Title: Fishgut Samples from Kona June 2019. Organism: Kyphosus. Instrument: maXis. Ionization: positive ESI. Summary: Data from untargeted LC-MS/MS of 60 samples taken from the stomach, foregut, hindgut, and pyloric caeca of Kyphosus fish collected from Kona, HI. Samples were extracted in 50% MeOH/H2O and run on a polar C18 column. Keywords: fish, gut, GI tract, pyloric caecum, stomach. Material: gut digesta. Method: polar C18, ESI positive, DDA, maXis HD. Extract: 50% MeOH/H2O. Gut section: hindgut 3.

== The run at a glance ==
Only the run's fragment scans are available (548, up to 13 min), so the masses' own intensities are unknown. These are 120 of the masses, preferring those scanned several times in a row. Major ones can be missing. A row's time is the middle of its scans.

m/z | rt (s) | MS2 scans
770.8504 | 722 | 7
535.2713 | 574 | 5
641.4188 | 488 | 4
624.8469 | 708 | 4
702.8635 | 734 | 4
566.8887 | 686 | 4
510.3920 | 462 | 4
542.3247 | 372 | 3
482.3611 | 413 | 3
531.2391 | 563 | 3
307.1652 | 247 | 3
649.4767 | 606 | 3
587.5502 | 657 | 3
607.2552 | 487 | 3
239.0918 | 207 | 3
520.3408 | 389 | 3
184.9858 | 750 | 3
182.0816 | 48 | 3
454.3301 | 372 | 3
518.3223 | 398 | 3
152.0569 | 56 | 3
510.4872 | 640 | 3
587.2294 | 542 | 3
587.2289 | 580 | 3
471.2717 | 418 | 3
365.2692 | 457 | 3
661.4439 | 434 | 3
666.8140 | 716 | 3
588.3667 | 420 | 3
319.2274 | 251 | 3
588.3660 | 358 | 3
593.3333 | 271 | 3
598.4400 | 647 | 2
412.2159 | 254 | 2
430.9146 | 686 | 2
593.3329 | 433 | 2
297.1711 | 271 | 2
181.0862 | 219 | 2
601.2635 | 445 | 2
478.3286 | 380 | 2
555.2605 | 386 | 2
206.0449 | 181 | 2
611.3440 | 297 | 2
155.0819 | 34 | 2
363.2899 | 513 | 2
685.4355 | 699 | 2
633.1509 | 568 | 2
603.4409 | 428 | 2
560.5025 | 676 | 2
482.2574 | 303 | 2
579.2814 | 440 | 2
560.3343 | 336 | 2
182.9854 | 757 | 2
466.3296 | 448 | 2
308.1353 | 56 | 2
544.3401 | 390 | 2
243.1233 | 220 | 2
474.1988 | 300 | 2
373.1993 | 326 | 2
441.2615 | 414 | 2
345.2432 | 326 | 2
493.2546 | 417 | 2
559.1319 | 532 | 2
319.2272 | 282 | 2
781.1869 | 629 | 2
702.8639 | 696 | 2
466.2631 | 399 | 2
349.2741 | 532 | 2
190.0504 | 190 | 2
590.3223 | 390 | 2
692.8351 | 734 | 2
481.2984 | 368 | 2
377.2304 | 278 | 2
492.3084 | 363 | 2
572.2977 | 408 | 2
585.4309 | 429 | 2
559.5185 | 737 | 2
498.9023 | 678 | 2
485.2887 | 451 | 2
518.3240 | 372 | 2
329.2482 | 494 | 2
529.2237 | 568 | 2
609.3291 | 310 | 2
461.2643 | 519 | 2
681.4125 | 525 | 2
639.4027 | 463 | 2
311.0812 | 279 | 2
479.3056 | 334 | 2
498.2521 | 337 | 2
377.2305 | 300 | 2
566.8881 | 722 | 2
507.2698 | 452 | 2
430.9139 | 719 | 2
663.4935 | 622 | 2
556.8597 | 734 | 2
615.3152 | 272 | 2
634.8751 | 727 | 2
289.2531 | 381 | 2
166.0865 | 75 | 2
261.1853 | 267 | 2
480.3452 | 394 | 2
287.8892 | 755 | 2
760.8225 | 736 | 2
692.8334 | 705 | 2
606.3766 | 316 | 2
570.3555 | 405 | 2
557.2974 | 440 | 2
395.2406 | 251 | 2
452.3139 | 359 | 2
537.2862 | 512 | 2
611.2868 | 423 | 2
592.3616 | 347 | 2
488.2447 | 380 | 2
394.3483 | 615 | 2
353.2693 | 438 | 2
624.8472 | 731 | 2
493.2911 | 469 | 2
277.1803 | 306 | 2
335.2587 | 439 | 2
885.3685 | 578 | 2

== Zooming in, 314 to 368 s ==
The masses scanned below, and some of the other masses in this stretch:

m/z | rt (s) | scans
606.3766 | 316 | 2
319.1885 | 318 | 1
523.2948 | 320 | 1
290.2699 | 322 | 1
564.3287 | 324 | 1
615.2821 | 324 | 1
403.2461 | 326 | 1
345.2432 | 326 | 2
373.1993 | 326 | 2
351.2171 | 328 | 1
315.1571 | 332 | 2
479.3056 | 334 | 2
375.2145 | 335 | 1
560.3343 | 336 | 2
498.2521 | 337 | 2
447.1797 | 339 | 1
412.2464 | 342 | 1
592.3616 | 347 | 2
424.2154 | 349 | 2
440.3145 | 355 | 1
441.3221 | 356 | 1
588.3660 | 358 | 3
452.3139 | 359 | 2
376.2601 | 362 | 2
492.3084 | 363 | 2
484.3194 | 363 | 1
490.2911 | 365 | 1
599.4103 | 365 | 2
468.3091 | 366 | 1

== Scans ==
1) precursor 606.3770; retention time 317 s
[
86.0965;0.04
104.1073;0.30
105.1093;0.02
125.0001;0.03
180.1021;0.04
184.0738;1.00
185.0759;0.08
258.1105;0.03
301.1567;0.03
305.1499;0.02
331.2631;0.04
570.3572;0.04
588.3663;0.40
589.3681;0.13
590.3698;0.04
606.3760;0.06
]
Neutral losses: H2O to 588.3663. Fragments with one fitting formula: 104.1073 C5H14NO+. No formula scored well. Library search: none.

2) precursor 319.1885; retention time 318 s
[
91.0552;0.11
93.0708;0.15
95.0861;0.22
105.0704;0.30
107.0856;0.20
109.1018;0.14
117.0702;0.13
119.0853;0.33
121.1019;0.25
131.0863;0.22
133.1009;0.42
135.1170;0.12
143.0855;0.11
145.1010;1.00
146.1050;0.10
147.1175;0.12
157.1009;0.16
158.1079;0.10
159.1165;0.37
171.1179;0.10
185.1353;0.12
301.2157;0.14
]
Best ion formula, uncertain: C17H28NaO4+.
Annotated peaks: m/z 171.1179 C13H15+; m/z 159.1165 C12H15+; m/z 157.1009 C12H13+; m/z 147.1175 C11H15+; m/z 145.1010 C11H13+; m/z 143.0855 C11H11+; m/z 135.1170 C10H15+; m/z 133.1009 C10H13+; m/z 131.0863 C10H11+; m/z 121.1019 C9H13+; m/z 119.0853 C9H11+; m/z 117.0702 C9H9+; m/z 109.1018 C8H13+; m/z 107.0856 C8H11+; m/z 105.0704 C8H9+; m/z 95.0861 C7H11+; m/z 93.0708 C7H9+; m/z 91.0552 C7H7+

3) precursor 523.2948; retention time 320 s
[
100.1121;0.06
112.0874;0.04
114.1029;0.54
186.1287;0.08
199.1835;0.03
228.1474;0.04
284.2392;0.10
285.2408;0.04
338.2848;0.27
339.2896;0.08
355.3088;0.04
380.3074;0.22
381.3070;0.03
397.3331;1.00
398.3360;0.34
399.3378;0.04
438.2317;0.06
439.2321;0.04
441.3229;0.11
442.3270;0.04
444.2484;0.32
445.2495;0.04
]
Fragments with one fitting formula: 114.1029 C5H12N3+, 100.1121 C6H14N+. No formula scored well. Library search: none.

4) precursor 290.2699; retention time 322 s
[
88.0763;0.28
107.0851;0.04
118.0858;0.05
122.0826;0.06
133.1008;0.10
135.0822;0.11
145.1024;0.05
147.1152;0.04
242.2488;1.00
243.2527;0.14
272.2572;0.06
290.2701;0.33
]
Best ion formula, uncertain: C16H36NO3+.
Annotated peaks: m/z 290.2701 C16H36NO3+ (precursor); m/z 242.2488 C15H32NO+ (CH4O2 lost); m/z 133.1008 C10H13+; m/z 118.0858 C5H12NO2+; m/z 107.0851 C8H11+; m/z 88.0763 C4H10NO+
Structure candidates for C16H36NO3 [M]+, most likely first: dodecyl-hydroxy-bis(2-hydroxyethyl)azanium, CCCCCCCCCCCC[N+](O)(CCO)CCO (43%); something else (57%)

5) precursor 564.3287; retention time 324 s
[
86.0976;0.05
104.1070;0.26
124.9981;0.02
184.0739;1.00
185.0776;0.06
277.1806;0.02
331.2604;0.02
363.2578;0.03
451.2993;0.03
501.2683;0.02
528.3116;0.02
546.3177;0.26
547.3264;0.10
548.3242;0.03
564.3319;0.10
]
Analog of LPC 18:2; mass difference +43.9898, +CO2. Ion C27H51NO9P+, neutral C27H50NO9P. Reads as a carboxyl group added.
Annotated peaks: m/z 564.3319 C27H51NO9P+ (precursor); m/z 546.3177 C27H49NO8P+ (H2O lost); m/z 184.0739 C5H15NO4P+; m/z 104.1070 C5H14NO+

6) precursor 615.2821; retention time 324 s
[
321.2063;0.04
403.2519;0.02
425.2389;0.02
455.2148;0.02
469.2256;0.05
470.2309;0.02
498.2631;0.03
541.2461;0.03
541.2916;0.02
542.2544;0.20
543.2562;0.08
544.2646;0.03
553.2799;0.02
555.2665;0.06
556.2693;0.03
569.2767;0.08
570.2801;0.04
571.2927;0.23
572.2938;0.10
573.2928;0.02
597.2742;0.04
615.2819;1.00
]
C34H39N4O7+; most likely C34H38N4O7 as [M+H]+. No structure assigned. Class: Tetrapyrroles and derivatives.
Annotated peaks: m/z 615.2819 C34H39N4O7+ (precursor); m/z 571.2927 C33H39N4O5+ (CO2 lost); m/z 569.2767 C33H37N4O5+ (CH2O2 lost); m/z 553.2799 C33H37N4O4+ (CH2O3 lost); m/z 542.2544 C33H36NO6+ (CH3N3O lost); m/z 541.2461 C31H33N4O5+ (C3H6O2 lost); m/z 321.2063 C19H29O4+

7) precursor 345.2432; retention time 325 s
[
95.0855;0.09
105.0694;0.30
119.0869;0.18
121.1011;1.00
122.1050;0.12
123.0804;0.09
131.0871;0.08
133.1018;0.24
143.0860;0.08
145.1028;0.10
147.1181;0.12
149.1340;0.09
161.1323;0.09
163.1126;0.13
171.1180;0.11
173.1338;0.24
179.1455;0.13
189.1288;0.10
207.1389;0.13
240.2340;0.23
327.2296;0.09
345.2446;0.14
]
Candidate ion formulas, none certain: C22H33O3+ 0.83. Under C22H33O3+: assigned ions: 207.1389 C13H19O2+, 171.1180 C13H15+, 163.1126 C11H15O+, 161.1323 C12H17+, 143.0860 C11H11+, 133.1018 C10H13+, 123.0804 C8H11O+, 121.1011 C9H13+, 105.0694 C8H9+, 95.0855 C7H11+. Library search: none.

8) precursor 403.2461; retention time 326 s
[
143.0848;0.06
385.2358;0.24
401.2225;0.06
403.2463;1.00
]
C22H36NaO5+; most likely C22H36O5 as [M+Na]+. No structure assigned.
Annotated peaks: m/z 403.2463 C22H36NaO5+ (precursor); m/z 385.2358 C22H34NaO4+ (H2O lost); m/z 143.0848 C11H11+

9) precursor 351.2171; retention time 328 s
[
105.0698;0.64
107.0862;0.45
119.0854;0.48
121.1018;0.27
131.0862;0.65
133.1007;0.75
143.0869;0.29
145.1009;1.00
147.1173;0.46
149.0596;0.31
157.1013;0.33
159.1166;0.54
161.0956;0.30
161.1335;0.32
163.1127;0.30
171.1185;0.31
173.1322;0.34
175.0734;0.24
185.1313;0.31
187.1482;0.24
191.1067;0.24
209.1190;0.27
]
C20H31O5+; most likely C20H30O5 as [M+H]+. No structure assigned.
Annotated peaks: m/z 191.1067 C12H15O2+; m/z 187.1482 C14H19+; m/z 173.1322 C13H17+; m/z 163.1127 C11H15O+; m/z 161.1335 C12H17+; m/z 161.0956 C11H13O+; m/z 159.1166 C12H15+; m/z 157.1013 C12H13+; m/z 149.0596 C9H9O2+; m/z 147.1173 C11H15+; m/z 145.1009 C11H13+; m/z 133.1007 C10H13+; m/z 131.0862 C10H11+; m/z 121.1018 C9H13+; m/z 119.0854 C9H11+; m/z 107.0862 C8H11+; m/z 105.0698 C8H9+
Structure candidates for C20H30O5 [M+H]+, most likely first: CC1C2=CC(=O)OC2(O)CC2C1C(O)CC1C(C)(CO)CCCC21C (6%); Andrographolide, C=C1CCC2C(C)(CO)C(O)CCC2(C)C1CC=C1C(=O)OCC1O (4%); something else (90%)

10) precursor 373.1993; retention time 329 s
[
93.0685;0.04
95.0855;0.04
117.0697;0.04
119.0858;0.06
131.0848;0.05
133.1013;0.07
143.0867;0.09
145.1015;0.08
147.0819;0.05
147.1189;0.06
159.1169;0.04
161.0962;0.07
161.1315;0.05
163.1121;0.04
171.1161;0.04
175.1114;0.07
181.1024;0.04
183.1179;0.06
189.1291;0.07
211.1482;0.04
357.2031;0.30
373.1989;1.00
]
Comes out with scan 9, and together they fit one molecule, C20H30O5, as [M+H]+ there and [M+Na]+ here. So this ion is probably C20H30NaO5+.
Annotated peaks: m/z 373.1989 C20H30NaO5+ (precursor); m/z 211.1482 C16H19+; m/z 183.1179 C14H15+; m/z 181.1024 C14H13+; m/z 175.1114 C12H15O+; m/z 171.1161 C13H15+; m/z 163.1121 C11H15O+; m/z 161.0962 C11H13O+; m/z 159.1169 C12H15+; m/z 145.1015 C11H13+; m/z 143.0867 C11H11+; m/z 133.1013 C10H13+; m/z 131.0848 C10H11+; m/z 119.0858 C9H11+; m/z 117.0697 C9H9+; m/z 95.0855 C7H11+

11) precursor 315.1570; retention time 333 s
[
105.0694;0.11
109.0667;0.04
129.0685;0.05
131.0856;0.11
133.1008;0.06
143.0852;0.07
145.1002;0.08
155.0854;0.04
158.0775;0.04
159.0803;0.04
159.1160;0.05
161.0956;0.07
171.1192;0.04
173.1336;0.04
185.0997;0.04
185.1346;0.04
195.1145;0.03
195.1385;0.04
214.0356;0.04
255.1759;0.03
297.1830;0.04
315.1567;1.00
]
Best ion formula, uncertain: C17H24NaO4+.
Annotated peaks: m/z 315.1567 C17H24NaO4+ (precursor); m/z 195.1385 C12H19O2+; m/z 173.1336 C13H17+; m/z 161.0956 C11H13O+; m/z 159.0803 C11H11O+; m/z 155.0854 C12H11+; m/z 143.0852 C11H11+; m/z 133.1008 C10H13+; m/z 131.0856 C10H11+; m/z 105.0694 C8H9+

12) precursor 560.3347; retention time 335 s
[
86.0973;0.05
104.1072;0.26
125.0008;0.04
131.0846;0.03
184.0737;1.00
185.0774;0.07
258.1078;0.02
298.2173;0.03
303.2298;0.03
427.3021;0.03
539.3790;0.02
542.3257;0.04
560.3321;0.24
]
C28H51NO8P+; most likely C28H50NO8P as [M+H]+. No structure assigned. Class: Glycerophospholipids.
Annotated peaks: m/z 560.3321 C28H51NO8P+ (precursor); m/z 184.0737 C5H15NO4P+; m/z 125.0008 C2H6O4P+; m/z 104.1072 C5H14NO+; m/z 86.0973 C5H12N+

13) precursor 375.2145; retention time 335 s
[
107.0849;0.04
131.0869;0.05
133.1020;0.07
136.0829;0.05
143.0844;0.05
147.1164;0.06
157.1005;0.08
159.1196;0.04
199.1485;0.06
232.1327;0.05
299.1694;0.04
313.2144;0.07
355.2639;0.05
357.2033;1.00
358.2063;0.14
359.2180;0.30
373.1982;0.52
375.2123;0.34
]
C20H32NaO5+; most likely C20H32O5 as [M+Na]+. No structure assigned.
Annotated peaks: m/z 375.2123 C20H32NaO5+ (precursor); m/z 357.2033 C20H30NaO4+ (H2O lost); m/z 313.2144 C19H30NaO2+ (CH2O3 lost); m/z 199.1485 C15H19+; m/z 157.1005 C12H13+; m/z 147.1164 C11H15+; m/z 133.1020 C10H13+; m/z 107.0849 C8H11+
Structure candidates for C20H32O5 [M+Na]+, most likely first: Grayanotoxin II, C=C1C2CCC3C(O)C2(CC(O)C2(O)C1CC(O)C2(C)C)CC3(C)O (8%); CC(CO)C1CC2C3(C)CC4(O)OC(C5C3CCC5(C)O)C2(O)C14C (7%); PGI2, CCCCCC(O)C=CC1C(O)CC2OC(=CCCCC(=O)O)CC21 (6%); Leucothol B, C=C1C2CC(O)C(C)(C)C(O)C2(O)CC23CC(C)(O)C(CCC12)C3O (6%); something else (73%)

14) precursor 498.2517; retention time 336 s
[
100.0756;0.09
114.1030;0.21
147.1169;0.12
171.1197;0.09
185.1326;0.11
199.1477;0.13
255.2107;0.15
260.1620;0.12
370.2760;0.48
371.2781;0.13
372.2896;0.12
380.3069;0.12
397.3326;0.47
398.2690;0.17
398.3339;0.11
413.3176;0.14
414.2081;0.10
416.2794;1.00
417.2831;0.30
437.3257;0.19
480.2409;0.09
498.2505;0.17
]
Fragments with one fitting formula: 147.1169 C11H15+, 114.1030 C5H12N3+, 100.0756 C5H10NO+. No formula scored well. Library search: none.

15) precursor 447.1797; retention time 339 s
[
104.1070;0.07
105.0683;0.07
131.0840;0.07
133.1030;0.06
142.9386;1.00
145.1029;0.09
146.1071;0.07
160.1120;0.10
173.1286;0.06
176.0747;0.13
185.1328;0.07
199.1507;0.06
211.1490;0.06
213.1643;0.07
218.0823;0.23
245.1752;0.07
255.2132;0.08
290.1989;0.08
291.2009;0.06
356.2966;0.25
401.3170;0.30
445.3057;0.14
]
Fragments with one fitting formula: 173.1286 C8H17N2O2+, 160.1120 C11H14N+, 104.1070 C5H14NO+. No formula scored well. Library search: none.

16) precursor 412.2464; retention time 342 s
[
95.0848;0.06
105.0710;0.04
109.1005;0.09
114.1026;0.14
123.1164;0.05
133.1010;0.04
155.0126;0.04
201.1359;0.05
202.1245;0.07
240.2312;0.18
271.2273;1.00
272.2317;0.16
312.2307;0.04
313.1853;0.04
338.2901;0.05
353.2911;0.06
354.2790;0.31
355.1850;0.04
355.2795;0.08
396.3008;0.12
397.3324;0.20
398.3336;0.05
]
Lipid: LPE 13:0 (C18H38NO7P, [M+H]+).
Annotated peaks: m/z 271.2273 C16H31O3+; m/z 123.1164 C9H15+; m/z 109.1005 C8H13+; m/z 105.0710 C8H9+; m/z 95.0848 C7H11+

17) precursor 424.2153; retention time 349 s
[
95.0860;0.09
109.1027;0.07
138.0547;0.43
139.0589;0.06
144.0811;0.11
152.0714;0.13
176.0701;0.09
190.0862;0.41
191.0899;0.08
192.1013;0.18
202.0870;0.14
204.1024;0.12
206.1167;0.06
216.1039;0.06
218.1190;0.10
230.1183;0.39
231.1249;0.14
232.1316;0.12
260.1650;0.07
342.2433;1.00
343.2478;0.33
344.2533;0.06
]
Fragments with one fitting formula: 152.0714 C8H10NO2+, 144.0811 C10H10N+, 95.0860 C7H11+. No formula scored well. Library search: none.

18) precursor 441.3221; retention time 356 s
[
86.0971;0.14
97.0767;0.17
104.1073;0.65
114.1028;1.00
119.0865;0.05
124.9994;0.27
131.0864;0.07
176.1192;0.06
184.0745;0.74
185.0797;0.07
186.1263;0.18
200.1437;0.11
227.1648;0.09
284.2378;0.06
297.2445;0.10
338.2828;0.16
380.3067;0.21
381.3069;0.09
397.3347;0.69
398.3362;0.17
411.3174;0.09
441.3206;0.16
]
Fragments with one fitting formula: 114.1028 C5H12N3+, 104.1073 C5H14NO+, 97.0767 C5H9N2+, 86.0971 C5H12N+. No formula scored well. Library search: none.

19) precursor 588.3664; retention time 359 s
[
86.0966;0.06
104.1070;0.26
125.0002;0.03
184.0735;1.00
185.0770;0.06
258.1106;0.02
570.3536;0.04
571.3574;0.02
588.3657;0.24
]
Lipid PC 22:3 (C30H54NO8P, [M+H]+); chains and positions are not fixed.
Annotated peaks: m/z 184.0735 C5H15NO4P+; m/z 104.1070 C5H14NO+; m/z 86.0966 C5H12N+

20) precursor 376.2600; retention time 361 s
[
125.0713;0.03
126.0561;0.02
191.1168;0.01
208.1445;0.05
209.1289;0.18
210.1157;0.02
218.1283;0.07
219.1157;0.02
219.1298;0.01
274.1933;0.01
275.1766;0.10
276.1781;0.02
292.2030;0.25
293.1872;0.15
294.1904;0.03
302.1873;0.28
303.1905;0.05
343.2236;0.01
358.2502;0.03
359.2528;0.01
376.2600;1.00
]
Likely CC(C)(C)C(=O)Nc1cc(NC(=O)C(C)(C)C)cc(NC(=O)C(C)(C)C)c1 (C21H33N3O3, [M+H]+).
Annotated peaks: m/z 376.2600 C21H34N3O3+ (precursor); m/z 358.2502 C21H32N3O2+ (H2O lost); m/z 302.1873 C17H24N3O2+ (C4H10O lost); m/z 293.1872 C16H25N2O3+ (C5H9N lost); m/z 292.2030 C16H26N3O2+ (*Nc1cc(NC(=O)C(C)(C)C)cc(NC(=O)C(C)(C)C)c1); m/z 275.1766 C16H23N2O2+ (*c1cc(NC(=O)C(C)(C)C)cc(NC(=O)C(C)(C)C)c1); m/z 218.1283 C12H16N3O+; m/z 209.1289 C11H17N2O2+; m/z 208.1445 C11H18N3O+; m/z 126.0561 C6H8NO2+; m/z 125.0713 C6H9N2O+
Structure candidates for C21H33N3O3 [M+H]+, most likely first: CC(C)(C)C(=O)Nc1cc(NC(=O)C(C)(C)C)cc(NC(=O)C(C)(C)C)c1 (71%); something else (29%)

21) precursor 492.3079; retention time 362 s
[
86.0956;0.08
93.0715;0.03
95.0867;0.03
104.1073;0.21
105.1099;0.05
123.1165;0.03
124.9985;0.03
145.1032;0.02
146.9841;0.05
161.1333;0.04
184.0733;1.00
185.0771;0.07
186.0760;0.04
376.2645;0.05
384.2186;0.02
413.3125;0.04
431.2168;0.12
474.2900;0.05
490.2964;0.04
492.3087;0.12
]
Probably LPC 16:2, C24H46NO7P, as [M+H]+. This scan alone may not settle the call.
Annotated peaks: m/z 492.3087 C24H47NO7P+ (precursor); m/z 184.0733 C5H15NO4P+; m/z 146.9841 C4H4O4P+; m/z 104.1073 C5H14NO+; m/z 86.0956 C5H12N+

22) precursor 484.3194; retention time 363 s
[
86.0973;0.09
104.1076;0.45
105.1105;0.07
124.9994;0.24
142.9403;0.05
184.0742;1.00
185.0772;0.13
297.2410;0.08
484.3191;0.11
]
Best ion formula, uncertain: C26H47NO5P+. Class: Glycerophospholipids.
Annotated peaks: m/z 484.3191 C26H47NO5P+ (precursor); m/z 184.0742 C5H15NO4P+; m/z 124.9994 C2H6O4P+; m/z 104.1076 C5H14NO+; m/z 86.0973 C5H12N+

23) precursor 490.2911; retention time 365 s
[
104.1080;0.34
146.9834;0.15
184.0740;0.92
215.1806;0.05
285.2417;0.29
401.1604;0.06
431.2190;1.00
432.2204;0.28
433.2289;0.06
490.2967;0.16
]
Composition C22H46NNaO7P+; not identified further.
Annotated peaks: m/z 490.2967 C22H46NNaO7P+ (precursor); m/z 431.2190 C19H37NaO7P+ (C3H9N lost); m/z 285.2417 C17H33O3+; m/z 215.1806 C16H23+; m/z 146.9834 C4H4O4P+; m/z 104.1080 C5H14NO+

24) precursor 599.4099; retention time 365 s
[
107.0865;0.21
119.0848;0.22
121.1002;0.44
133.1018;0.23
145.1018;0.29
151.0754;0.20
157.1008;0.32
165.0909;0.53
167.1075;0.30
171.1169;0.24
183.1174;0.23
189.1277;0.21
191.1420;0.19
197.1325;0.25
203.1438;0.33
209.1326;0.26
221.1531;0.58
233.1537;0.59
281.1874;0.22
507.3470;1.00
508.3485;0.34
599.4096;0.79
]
Composition C40H55O4+; not identified further. Class: Prenol lipids.
Annotated peaks: m/z 599.4096 C40H55O4+ (precursor); m/z 507.3470 C33H47O4+ (C7H8 lost); m/z 233.1537 C15H21O2+; m/z 221.1531 C14H21O2+; m/z 209.1326 C16H17+; m/z 203.1438 C14H19O+; m/z 197.1325 C15H17+; m/z 189.1277 C13H17O+; m/z 183.1174 C14H15+; m/z 171.1169 C13H15+; m/z 167.1075 C10H15O2+; m/z 165.0909 C10H13O2+; m/z 157.1008 C12H13+; m/z 151.0754 C9H11O2+; m/z 145.1018 C11H13+; m/z 133.1018 C10H13+; m/z 119.0848 C9H11+; m/z 107.0865 C8H11+

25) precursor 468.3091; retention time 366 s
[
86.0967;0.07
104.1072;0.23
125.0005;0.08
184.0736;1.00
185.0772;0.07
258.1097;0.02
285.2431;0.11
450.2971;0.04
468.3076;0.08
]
Lipid: LPC 14:0 (C22H46NO7P, [M+H]+).
Annotated peaks: m/z 468.3076 C22H47NO7P+ (precursor); m/z 285.2431 C17H33O3+; m/z 184.0736 C5H15NO4P+; m/z 125.0005 C2H6O4P+; m/z 104.1072 C5H14NO+; m/z 86.0967 C5H12N+

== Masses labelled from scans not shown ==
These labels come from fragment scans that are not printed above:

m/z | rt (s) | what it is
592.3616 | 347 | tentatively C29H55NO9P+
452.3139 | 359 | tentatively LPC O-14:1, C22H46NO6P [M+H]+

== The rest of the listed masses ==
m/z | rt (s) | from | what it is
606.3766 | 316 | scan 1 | unlabelled
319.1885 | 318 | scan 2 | tentatively C17H28NaO4+
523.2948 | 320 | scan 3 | unlabelled
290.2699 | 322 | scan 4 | tentatively C16H36NO3+
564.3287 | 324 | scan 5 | C27H51NO9P+
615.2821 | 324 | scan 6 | probably C34H38N4O7 [M+H]+
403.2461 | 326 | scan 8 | probably C22H36O5 [M+Na]+
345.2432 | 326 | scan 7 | unlabelled
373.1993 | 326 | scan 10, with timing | probably [M+Na]+ of the molecule that gives 351.2171 (C20H30O5)
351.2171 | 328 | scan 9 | probably C20H30O5 [M+H]+
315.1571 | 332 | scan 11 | tentatively C17H24NaO4+
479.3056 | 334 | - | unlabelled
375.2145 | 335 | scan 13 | probably C20H32O5 [M+Na]+
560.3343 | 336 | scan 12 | probably C28H50NO8P [M+H]+
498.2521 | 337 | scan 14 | unlabelled
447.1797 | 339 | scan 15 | unlabelled
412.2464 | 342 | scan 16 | LPE 13:0, C18H38NO7P [M+H]+
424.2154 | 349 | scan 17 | unlabelled
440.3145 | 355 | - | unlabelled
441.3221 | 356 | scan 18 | unlabelled
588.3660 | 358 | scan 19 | PC 22:3, C30H54NO8P [M+H]+
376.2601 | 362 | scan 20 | likely CC(C)(C)C(=O)Nc1cc(NC(=O)C(C)(C)C)cc(NC(=O)C(C)(C)C)c1, C21H33N3O3 [M+H]+, usually a lab contaminant
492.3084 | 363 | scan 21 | likely LPC 16:2, C24H46NO7P [M+H]+
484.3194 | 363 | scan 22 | tentatively C26H47NO5P+
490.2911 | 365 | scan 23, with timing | probably [M+Na]+ of the molecule that gives 468.3091 (LPC 14:0)
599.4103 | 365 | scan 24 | C40H55O4+
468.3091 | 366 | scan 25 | LPC 14:0, C22H46NO7P [M+H]+

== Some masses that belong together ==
- At 328 s, 2 masses probably come from one molecule, C20H30O5: 351.2171 [M+H]+ and 373.1993 [M+Na]+.
- At 366 s, 2 masses probably come from one molecule, LPC 14:0 (C22H46NO7P): 468.3091 [M+H]+ and 490.2911 [M+Na]+.